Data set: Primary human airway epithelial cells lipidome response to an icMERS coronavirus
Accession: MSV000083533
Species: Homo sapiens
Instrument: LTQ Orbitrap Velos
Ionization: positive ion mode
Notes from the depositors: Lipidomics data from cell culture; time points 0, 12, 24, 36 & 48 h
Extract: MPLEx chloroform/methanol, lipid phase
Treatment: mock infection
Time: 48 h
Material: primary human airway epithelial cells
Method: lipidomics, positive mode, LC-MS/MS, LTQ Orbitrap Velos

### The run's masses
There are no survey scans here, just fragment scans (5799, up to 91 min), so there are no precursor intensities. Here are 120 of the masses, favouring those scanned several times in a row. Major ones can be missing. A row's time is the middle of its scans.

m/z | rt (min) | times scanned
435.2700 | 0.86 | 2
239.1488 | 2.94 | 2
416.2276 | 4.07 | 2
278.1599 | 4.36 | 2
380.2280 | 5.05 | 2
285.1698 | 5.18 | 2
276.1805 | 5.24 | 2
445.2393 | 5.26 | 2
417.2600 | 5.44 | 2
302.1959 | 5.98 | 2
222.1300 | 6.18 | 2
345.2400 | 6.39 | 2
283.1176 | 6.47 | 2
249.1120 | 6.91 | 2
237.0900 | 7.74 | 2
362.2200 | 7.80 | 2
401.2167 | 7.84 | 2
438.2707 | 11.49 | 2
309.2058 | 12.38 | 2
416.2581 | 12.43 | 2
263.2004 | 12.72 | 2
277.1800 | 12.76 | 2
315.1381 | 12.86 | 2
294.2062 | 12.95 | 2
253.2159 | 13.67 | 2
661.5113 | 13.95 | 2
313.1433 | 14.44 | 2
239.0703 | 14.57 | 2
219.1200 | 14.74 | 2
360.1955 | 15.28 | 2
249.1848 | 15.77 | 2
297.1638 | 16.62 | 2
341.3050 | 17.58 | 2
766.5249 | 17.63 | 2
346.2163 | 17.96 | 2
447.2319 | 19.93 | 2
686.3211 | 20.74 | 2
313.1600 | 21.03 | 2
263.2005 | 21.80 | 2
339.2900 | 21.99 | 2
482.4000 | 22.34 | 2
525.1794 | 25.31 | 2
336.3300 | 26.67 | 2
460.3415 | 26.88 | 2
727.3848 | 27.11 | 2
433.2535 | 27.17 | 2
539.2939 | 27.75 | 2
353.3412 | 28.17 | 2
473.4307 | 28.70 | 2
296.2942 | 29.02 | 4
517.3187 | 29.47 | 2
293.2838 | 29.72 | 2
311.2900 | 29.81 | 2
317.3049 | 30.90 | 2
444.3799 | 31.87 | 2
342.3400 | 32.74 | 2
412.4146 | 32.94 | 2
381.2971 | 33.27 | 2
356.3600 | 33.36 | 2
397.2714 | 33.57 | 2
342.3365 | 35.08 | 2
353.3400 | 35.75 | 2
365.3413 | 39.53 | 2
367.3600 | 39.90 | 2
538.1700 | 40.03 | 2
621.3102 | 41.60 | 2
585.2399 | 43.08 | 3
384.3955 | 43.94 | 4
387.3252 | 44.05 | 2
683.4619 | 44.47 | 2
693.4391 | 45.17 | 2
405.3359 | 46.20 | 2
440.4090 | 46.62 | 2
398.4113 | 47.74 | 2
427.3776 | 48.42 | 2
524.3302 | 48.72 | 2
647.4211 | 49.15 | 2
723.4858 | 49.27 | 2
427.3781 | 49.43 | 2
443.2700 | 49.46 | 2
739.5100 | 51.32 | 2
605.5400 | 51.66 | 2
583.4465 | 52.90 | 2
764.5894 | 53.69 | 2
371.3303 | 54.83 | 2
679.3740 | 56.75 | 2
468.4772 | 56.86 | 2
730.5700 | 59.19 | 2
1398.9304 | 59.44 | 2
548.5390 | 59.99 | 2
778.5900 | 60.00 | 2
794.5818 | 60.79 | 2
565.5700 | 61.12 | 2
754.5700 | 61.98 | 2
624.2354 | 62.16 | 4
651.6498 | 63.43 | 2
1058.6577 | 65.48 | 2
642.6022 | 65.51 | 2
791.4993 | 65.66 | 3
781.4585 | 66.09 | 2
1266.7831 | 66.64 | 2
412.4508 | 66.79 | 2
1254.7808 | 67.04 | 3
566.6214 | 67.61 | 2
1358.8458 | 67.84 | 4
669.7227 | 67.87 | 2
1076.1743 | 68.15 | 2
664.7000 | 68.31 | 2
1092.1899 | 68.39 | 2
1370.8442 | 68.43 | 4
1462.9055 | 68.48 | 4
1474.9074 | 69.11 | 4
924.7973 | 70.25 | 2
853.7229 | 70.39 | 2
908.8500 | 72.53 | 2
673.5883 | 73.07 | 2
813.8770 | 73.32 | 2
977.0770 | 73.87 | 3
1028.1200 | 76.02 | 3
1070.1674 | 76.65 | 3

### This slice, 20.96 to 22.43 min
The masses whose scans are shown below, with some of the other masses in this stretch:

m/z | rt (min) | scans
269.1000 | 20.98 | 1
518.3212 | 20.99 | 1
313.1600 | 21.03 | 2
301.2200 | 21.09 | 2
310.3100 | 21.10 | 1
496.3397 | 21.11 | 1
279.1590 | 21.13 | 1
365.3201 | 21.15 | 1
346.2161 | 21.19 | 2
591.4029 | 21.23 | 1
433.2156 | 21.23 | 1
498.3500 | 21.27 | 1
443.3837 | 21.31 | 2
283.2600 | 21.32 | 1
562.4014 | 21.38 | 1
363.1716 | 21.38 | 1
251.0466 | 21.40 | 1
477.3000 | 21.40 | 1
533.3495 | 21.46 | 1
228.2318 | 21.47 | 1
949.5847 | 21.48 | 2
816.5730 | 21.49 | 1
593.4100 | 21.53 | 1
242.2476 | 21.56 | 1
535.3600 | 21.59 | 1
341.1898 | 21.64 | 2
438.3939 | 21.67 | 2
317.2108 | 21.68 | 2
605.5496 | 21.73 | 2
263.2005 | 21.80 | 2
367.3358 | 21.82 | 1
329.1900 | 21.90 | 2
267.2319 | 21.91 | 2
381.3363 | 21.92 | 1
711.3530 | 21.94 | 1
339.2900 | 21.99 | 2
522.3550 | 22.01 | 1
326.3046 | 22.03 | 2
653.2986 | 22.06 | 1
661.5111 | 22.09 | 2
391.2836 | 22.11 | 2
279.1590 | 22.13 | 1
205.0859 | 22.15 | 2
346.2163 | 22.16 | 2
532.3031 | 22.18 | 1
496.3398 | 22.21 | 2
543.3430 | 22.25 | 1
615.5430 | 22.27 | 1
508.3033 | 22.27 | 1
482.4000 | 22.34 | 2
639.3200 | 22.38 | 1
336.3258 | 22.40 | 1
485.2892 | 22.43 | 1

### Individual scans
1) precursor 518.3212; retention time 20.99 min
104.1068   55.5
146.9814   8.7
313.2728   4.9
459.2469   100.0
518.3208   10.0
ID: Likely the lipid LPC 16:0 (C24H50NO7P, [M+Na]+).
Peaks: m/z 518.3208 precursor; m/z 459.2469 C21H41NaO7P+ (C3H9N lost); m/z 313.2728 C19H37O3+; m/z 146.9814 C2H5NaO4P+; m/z 104.1068 C5H14NO+

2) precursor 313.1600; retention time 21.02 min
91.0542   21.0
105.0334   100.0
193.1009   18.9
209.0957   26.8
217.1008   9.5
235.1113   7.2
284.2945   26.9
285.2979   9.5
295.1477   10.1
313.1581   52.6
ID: Ion C23H21O+, likely [M+H]+ of C23H20O; structure open.
Peaks: m/z 313.1581 precursor; m/z 295.1477 C23H19+ (H2O lost); m/z 235.1113 C17H15O+ (C6H6 lost); m/z 217.1008 C17H13+ (C6H8O lost); m/z 209.0957 C15H13O+; m/z 193.1009 C15H13+; m/z 105.0334 C7H5O+; m/z 91.0542 C7H7+
Ranked candidates for C23H20O [M+H]+: 1,3,5-triphenylpent-2-en-1-one, O=C(C=C(CCc1ccccc1)c1ccccc1)c1ccccc1 19%; 2-benzyl-1,4-diphenylbut-3-en-1-one, O=C(c1ccccc1)C(C=Cc1ccccc1)Cc1ccccc1 8%; [(2R,3R)-2,3-diphenylcyclobutyl]-phenylmethanone, O=C(c1ccccc1)C1CC(c2ccccc2)C1c1ccccc1 3%; something else 70%

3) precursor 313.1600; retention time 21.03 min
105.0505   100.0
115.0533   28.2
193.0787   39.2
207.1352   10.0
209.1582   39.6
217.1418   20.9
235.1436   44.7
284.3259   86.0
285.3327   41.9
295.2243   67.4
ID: Composition C23H21O+; not identified further. This scan alone may not settle the call. Some main peaks are unassigned, so the spectrum may be mixed.

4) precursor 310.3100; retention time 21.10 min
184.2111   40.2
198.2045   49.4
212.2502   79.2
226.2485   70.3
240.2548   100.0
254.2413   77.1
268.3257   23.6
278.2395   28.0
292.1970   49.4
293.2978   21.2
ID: Tentative composition C20H40NO+. Some main peaks are unassigned, so the spectrum may be mixed.

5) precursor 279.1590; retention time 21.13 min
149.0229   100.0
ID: Ion C16H23O4+, likely [M+H]+ of C16H22O4; structure open. Likely class: Benzene and substituted derivatives.
Peaks: m/z 149.0229 C8H5O3+

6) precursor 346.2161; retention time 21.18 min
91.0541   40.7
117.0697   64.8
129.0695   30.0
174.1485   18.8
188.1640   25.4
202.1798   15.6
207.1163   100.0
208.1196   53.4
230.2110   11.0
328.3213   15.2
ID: Small ions: 129.0695 C10H9+, 117.0697 C9H9+, 91.0541 C7H7+. Often a marker: 91.0541 (benzyl or tropylium); isomers are possible. Candidate ion formulas, none certain: C16H32N3O3S+ 0.13.

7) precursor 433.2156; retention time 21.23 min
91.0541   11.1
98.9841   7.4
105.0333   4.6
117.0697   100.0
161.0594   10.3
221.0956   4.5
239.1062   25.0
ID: Small ions: 117.0697 C9H9+, 91.0541 C7H7+.

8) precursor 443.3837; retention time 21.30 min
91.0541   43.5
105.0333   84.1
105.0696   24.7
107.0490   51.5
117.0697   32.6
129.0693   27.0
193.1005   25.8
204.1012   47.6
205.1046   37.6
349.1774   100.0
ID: Small ions: 129.0693 C10H9+, 117.0697 C9H9+, 105.0696 C8H9+, 91.0541 C7H7+. Often a marker: 91.0541 (benzyl or tropylium); isomers are possible.

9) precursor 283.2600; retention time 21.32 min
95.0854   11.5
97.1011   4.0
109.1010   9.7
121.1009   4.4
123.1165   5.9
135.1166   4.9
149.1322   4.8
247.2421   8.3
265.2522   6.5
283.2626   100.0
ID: No annotation.

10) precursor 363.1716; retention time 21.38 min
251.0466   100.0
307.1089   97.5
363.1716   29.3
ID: Ion C20H28O4P+, likely [M+H]+ of C20H27O4P; structure open. Likely class: Organic phosphoric acids and derivatives.
Peaks: m/z 363.1716 precursor; m/z 307.1089 C16H20O4P+ (C4H8 lost); m/z 251.0466 C12H12O4P+
Ranked candidates for C20H27O4P [M+H]+: bis(4-tert-butylphenyl) hydrogen phosphate, CC(C)(C)c1ccc(OP(=O)(O)Oc2ccc(C(C)(C)C)cc2)cc1 28%; bis(2-tert-butylphenyl) hydrogen phosphate, CC(C)(C)c1ccccc1OP(=O)(O)Oc1ccccc1C(C)(C)C 8%; something else 64%

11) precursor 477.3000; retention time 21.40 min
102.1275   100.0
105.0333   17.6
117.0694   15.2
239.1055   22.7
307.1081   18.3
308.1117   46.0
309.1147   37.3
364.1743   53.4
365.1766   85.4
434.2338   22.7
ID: Small ions: 117.0694 C9H9+, 102.1275 C6H16N+.

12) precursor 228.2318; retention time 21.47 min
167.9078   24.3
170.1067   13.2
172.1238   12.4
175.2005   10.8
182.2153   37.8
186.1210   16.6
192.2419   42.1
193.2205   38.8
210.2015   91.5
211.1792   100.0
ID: Tentative composition C14H30NO+. Some main peaks are unassigned, so the spectrum may be mixed.

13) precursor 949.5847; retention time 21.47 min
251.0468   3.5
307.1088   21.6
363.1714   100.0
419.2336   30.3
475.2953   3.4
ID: Tentative composition C56H87O8P2+.
Peaks: m/z 363.1714 C20H28O4P+; m/z 307.1088 C16H20O4P+

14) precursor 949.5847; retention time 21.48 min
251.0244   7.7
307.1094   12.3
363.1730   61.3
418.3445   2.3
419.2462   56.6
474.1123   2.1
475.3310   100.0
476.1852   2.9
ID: Tentative composition C56H87O8P2+. This scan alone may not settle the call.
Peaks: m/z 419.2462 C21H41O4P2+; m/z 307.1094 C16H20O4P+
Ranked candidates for C28H43O4P [2M+H]+: bis(2,4-ditert-butylphenyl) hydrogen phosphate, CC(C)(C)c1ccc(OP(=O)(O)Oc2ccc(C(C)(C)C)cc2C(C)(C)C)c(C(C)(C)C)c1 29%; bis(2,6-ditert-butylphenyl) hydrogen phosphate, CC(C)(C)c1cccc(C(C)(C)C)c1OP(=O)(O)Oc1c(C(C)(C)C)cccc1C(C)(C)C 3%; something else 68%

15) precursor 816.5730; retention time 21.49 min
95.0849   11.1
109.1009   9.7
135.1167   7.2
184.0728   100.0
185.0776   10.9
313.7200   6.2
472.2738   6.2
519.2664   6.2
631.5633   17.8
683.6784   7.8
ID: Ion C44H83NO10P+, likely [M+H]+ of C44H82NO10P; structure open. Likely class: Glycerophospholipids.
Peaks: m/z 631.5633 C41H75O4+; m/z 184.0728 C5H15NO4P+; m/z 135.1167 C10H15+; m/z 109.1009 C8H13+; m/z 95.0849 C7H11+

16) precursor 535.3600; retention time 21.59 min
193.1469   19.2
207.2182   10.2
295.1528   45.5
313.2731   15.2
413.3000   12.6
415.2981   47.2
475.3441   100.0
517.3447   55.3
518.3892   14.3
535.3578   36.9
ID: Tentative composition C29H52NaO7+.

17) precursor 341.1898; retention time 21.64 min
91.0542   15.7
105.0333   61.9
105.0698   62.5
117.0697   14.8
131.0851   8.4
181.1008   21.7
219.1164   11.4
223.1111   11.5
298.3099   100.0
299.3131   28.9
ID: Tentative composition C25H25O+.
Peaks: m/z 223.1111 C16H15O+; m/z 219.1164 C17H15+; m/z 181.1008 C14H13+; m/z 131.0851 C10H11+; m/z 117.0697 C9H9+; m/z 105.0698 C8H9+; m/z 105.0333 C7H5O+; m/z 91.0542 C7H7+

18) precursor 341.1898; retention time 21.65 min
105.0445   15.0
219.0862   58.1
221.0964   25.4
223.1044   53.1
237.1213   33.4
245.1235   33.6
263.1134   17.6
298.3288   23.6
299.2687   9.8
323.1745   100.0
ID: Tentative composition C25H25O+. This scan alone may not settle the call. Some main peaks are unassigned, so the spectrum may be mixed.

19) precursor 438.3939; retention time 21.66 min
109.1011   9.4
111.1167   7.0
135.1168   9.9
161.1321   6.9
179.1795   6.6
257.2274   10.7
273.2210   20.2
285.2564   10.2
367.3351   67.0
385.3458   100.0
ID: Ion C27H52NO3+, likely [M+NH4]+ of C27H48O3; structure open. Likely class: Steroids and steroid derivatives.
Peaks: m/z 385.3458 C27H45O+ (2 H2O + NH3 lost); m/z 367.3351 C27H43+; m/z 179.1795 C13H23+; m/z 161.1321 C12H17+; m/z 135.1168 C10H15+; m/z 111.1167 C8H15+; m/z 109.1011 C8H13+
Ranked candidates for C27H48O3 [M+NH4]+: Cholestane-3,5,6-triol, CC(C)CCCC(C)C1CCC2C3CC(O)C4(O)CC(O)CCC4(C)C3CCC12C 7%; 5beta-Cholestane-3beta,7alpha,25-triol, CC(CCCC(C)(C)O)C1CCC2C3C(O)CC4CC(O)CCC4(C)C3CCC12C 4%; 5beta-cholestane-3alpha,7alpha,12alpha-triol, CC(C)CCCC(C)C1CCC2C3C(O)CC4CC(O)CCC4(C)C3CC(O)C12C 4%; something else 85%

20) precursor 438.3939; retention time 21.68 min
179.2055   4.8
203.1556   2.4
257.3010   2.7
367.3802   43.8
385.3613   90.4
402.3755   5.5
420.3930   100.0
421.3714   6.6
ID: Composition C27H52NO3+; not identified further. This scan alone may not settle the call. Some main peaks are unassigned, so the spectrum may be mixed.

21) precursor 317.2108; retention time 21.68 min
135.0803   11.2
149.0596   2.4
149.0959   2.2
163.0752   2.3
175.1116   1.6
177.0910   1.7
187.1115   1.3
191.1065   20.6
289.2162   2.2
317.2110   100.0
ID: Composition C20H29O3+; not identified further.
Peaks: m/z 317.2110 precursor; m/z 289.2162 C19H29O2+ (CO lost); m/z 191.1065 C12H15O2+; m/z 187.1115 C13H15O+; m/z 177.0910 C11H13O2+; m/z 175.1116 C12H15O+; m/z 163.0752 C10H11O2+; m/z 149.0959 C10H13O+; m/z 149.0596 C9H9O2+; m/z 135.0803 C9H11O+

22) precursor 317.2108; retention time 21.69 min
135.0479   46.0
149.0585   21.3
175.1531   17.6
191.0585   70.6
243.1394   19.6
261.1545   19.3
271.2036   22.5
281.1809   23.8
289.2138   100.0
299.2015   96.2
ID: Composition C20H29O3+; not identified further.

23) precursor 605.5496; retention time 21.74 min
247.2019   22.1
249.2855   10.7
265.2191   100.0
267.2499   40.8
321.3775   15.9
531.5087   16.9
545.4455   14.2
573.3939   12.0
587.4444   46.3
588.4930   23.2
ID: Composition C39H73O4+; not identified further. This scan alone may not settle the call. Some main peaks are unassigned, so the spectrum may be mixed.

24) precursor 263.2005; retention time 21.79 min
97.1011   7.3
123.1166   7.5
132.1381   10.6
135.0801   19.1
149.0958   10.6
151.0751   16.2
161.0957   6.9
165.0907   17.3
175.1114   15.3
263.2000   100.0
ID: Composition C17H27O2+; not identified further.
Peaks: m/z 263.2000 precursor; m/z 175.1114 C12H15O+ (C5H12O lost); m/z 165.0907 C10H13O2+ (C7H14 lost); m/z 161.0957 C11H13O+; m/z 151.0751 C9H11O2+; m/z 149.0958 C10H13O+; m/z 135.0801 C9H11O+; m/z 123.1166 C9H15+; m/z 97.1011 C7H13+

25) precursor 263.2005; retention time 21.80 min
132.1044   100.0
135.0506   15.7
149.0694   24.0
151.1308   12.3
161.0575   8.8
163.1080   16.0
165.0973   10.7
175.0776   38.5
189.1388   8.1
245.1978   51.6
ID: Composition C17H27O2+; not identified further. This scan alone may not settle the call. Some main peaks are unassigned, so the spectrum may be mixed.

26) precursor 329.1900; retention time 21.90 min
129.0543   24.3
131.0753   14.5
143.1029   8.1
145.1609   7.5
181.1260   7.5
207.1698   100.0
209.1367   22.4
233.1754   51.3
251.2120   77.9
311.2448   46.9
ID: Composition C24H25O+; not identified further. This scan alone may not settle the call. Some main peaks are unassigned, so the spectrum may be mixed.

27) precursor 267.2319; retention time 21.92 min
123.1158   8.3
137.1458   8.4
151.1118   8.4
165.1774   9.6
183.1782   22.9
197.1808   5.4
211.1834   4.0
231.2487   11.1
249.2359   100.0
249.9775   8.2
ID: Composition C17H31O2+; not identified further. This scan alone may not settle the call. Some main peaks are unassigned, so the spectrum may be mixed.

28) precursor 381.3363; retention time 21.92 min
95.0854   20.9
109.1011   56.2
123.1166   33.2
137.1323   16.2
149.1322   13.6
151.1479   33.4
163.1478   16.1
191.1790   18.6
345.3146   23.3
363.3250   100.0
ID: Level 3: related to FA 22:1, with +C2H2O (+42.0106 Da). That gives C24H44O3 ([M+H]+). Treat the relationship as a lead only.
Peaks: m/z 363.3250 C24H43O2+ (H2O lost); m/z 345.3146 C24H41O+ (2 H2O lost); m/z 191.1790 C14H23+; m/z 163.1478 C12H19+; m/z 151.1479 C11H19+; m/z 149.1322 C11H17+; m/z 137.1323 C10H17+; m/z 123.1166 C9H15+; m/z 109.1011 C8H13+; m/z 95.0854 C7H11+

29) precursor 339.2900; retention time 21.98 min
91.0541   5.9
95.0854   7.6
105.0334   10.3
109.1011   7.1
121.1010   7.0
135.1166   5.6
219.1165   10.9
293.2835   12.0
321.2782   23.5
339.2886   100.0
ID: Tentatively the lipid MG 18:1 (C21H40O4, [M+H-H2O]+). This scan alone may not settle the call.
Peaks: m/z 339.2886 precursor; m/z 321.2782 C21H37O2+ (H2O lost); m/z 293.2835 C20H37O+ (CH2O2 lost); m/z 135.1166 C10H15+; m/z 121.1010 C9H13+; m/z 109.1011 C8H13+; m/z 105.0334 C7H5O+; m/z 95.0854 C7H11+; m/z 91.0541 C7H7+

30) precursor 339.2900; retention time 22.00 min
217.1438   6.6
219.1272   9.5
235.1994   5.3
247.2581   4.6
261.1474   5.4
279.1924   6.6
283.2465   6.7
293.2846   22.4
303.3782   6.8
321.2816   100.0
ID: Tentative composition C21H39O3+. This scan alone may not settle the call.

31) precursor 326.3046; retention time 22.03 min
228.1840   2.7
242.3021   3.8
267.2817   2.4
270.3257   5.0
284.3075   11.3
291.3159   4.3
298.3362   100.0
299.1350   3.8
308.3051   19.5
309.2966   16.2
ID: Tentative composition C20H40NO2+. Some main peaks are unassigned, so the spectrum may be mixed.

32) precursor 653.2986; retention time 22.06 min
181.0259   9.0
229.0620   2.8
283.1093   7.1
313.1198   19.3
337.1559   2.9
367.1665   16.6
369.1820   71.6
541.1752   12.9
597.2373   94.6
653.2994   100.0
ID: Tentative composition C33H51O9P2+.
Peaks: m/z 653.2994 precursor; m/z 597.2373 C29H43O9P2+ (C4H8 lost); m/z 541.1752 C25H35O9P2+; m/z 369.1820 C19H30O5P+; m/z 367.1665 C19H28O5P+; m/z 313.1198 C15H22O5P+; m/z 283.1093 C14H20O4P+; m/z 181.0259 C5H10O5P+

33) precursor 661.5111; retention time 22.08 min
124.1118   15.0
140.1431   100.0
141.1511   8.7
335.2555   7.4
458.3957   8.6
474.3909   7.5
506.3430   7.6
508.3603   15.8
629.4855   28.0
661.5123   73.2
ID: Neutral losses: CH4O to 629.4855. Small ions: 140.1431 C9H18N+, 124.1118 C8H14N+.

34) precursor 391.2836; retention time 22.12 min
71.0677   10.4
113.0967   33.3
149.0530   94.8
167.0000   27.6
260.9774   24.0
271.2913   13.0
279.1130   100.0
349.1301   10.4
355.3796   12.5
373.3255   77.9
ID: Tentative composition C24H39O4+. Some main peaks are unassigned, so the spectrum may be mixed.

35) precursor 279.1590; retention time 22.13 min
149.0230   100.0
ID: Ion C16H23O4+, likely [M+H]+ of C16H22O4; structure open. Likely class: Benzene and substituted derivatives.
Peaks: m/z 149.0230 C8H5O3+

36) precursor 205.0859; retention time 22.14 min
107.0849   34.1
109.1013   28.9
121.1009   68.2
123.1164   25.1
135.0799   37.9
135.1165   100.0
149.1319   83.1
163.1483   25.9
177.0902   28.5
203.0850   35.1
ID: Tentative composition C12H13O3+.

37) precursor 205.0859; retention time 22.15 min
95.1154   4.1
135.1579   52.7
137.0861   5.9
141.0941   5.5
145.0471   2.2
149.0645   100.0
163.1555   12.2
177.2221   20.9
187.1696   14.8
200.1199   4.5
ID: Composition C12H13O3+; not identified further. This scan alone may not settle the call. Some main peaks are unassigned, so the spectrum may be mixed.

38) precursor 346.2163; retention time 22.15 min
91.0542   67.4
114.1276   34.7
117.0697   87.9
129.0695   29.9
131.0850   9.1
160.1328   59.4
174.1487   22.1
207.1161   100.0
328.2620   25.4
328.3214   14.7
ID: Candidate ion formulas, none certain: C24H28NO+ 0.77. If right, neutral C24H27NO, [M+H]+. Under C24H28NO+: fragment formulas: 207.1161 C16H15+, 131.0850 C10H11+, 129.0695 C10H9+, 117.0697 C9H9+, 114.1276 C7H16N+, 91.0542 C7H7+.

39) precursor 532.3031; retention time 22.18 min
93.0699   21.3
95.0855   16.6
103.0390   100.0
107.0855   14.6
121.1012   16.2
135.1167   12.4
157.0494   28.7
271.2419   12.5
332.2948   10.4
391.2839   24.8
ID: Ion C26H47NO8P+, likely [M+H]+ of C26H46NO8P; structure open. Likely class: Glycerophospholipids.
Peaks: m/z 391.2839 C24H39O4+; m/z 332.2948 C22H38NO+; m/z 271.2419 C20H31+; m/z 157.0494 C7H9O4+; m/z 135.1167 C10H15+; m/z 121.1012 C9H13+; m/z 107.0855 C8H11+; m/z 103.0390 C4H7O3+; m/z 95.0855 C7H11+; m/z 93.0699 C7H9+

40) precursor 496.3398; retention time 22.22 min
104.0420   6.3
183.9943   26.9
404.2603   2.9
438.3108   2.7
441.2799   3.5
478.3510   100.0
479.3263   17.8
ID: Composition C24H51NO7P+; not identified further. This scan alone may not settle the call. Some main peaks are unassigned, so the spectrum may be mixed.

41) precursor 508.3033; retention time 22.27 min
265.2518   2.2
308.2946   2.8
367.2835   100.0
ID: Composition C24H47NO8P+; not identified further. Likely class: Glycerophospholipids.
Peaks: m/z 367.2835 C22H39O4+

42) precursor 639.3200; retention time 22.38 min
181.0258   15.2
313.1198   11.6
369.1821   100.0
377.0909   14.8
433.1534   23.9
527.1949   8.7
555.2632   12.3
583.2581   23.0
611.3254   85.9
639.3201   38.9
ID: Neutral losses: CO to 611.3254, C4H8 to 583.2581. Candidate ion formulas, none certain: C33H53O8P2+ 0.53. If right, neutral C33H52O8P2, [M+H]+. Under C33H53O8P2+: assigned product ions: 611.3254 C32H53O7P2+, 583.2581 C29H45O8P2+, 555.2632 C28H45O7P2+, 527.1949 C25H37O8P2+, 433.1534 C19H31O7P2+, 377.0909 C15H23O7P2+, 369.1821 C19H30O5P+, 313.1198 C15H22O5P+, 181.0258 C5H10O5P+.

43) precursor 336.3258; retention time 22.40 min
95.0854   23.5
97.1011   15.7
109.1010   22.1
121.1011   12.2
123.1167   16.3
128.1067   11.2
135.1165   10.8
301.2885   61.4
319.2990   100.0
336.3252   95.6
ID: Composition C22H42NO+; not identified further.
Peaks: m/z 336.3252 precursor; m/z 319.2990 C22H39O+ (NH3 lost); m/z 301.2885 C22H37+ (H2O + NH3 lost); m/z 135.1165 C10H15+; m/z 128.1067 C7H14NO+; m/z 123.1167 C9H15+; m/z 121.1011 C9H13+; m/z 109.1010 C8H13+; m/z 97.1011 C7H13+; m/z 95.0854 C7H11+

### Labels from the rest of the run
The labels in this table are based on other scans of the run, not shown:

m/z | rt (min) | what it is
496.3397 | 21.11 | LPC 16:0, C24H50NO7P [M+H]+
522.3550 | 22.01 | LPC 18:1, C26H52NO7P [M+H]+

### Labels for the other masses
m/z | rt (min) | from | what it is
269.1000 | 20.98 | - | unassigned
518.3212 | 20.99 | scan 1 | likely LPC 16:0, C24H50NO7P [M+Na]+
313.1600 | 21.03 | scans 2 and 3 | probably C23H20O [M+H]+
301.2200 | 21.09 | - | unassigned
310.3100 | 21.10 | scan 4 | tentatively C20H40NO+ (the spectrum may be mixed)
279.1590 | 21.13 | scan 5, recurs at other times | probably C16H22O4 [M+H]+ (perhaps background, or a peak's tail)
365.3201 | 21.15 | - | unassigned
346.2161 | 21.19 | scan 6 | unassigned
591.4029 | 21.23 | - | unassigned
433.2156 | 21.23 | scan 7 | unassigned
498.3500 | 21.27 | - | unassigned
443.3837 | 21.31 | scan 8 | unassigned
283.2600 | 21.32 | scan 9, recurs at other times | unassigned (perhaps background, or a peak's tail)
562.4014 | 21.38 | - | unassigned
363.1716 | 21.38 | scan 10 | probably C20H27O4P [M+H]+
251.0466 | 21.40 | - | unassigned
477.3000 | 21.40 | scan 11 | unassigned
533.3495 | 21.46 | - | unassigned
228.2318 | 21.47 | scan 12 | tentatively C14H30NO+ (the spectrum may be mixed)
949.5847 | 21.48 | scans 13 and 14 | tentatively C56H87O8P2+
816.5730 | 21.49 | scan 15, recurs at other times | probably C44H82NO10P [M+H]+ (perhaps background, or a peak's tail)
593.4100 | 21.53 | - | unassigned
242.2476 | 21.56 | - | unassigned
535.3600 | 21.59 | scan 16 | tentatively C29H52NaO7+
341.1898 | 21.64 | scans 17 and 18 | tentatively C25H25O+
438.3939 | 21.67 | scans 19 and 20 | probably C27H48O3 [M+NH4]+
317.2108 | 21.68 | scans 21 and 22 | C20H29O3+
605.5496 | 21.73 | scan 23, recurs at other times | probably C39H73O4+ (the spectrum may be mixed) (perhaps background, or a peak's tail)
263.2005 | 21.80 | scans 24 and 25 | C17H27O2+
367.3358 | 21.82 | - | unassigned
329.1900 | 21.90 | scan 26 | probably C24H25O+ (the spectrum may be mixed)
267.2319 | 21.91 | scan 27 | probably C17H31O2+ (the spectrum may be mixed)
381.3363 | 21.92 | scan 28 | probably C24H44O3 [M+H]+
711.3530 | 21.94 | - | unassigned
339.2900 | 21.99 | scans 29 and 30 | tentatively MG 18:1, C21H40O4 [M+H-H2O]+
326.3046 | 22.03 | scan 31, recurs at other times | tentatively C20H40NO2+ (the spectrum may be mixed) (perhaps background, or a peak's tail)
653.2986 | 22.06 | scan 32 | tentatively C33H51O9P2+
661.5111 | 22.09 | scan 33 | unassigned
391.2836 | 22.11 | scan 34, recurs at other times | tentatively C24H39O4+ (the spectrum may be mixed) (perhaps background, or a peak's tail)
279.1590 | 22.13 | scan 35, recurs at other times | probably C16H22O4 [M+H]+ (perhaps background, or a peak's tail)
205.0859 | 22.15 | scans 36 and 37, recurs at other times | tentatively C12H13O3+ (perhaps background, or a peak's tail)
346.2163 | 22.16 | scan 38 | unassigned
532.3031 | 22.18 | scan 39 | probably C26H46NO8P [M+H]+
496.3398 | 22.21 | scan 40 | probably C24H51NO7P+ (the spectrum may be mixed)
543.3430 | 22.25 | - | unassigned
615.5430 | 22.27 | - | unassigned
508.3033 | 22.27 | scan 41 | C24H47NO8P+
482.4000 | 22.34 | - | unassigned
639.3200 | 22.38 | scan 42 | unassigned
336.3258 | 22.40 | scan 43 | C22H42NO+
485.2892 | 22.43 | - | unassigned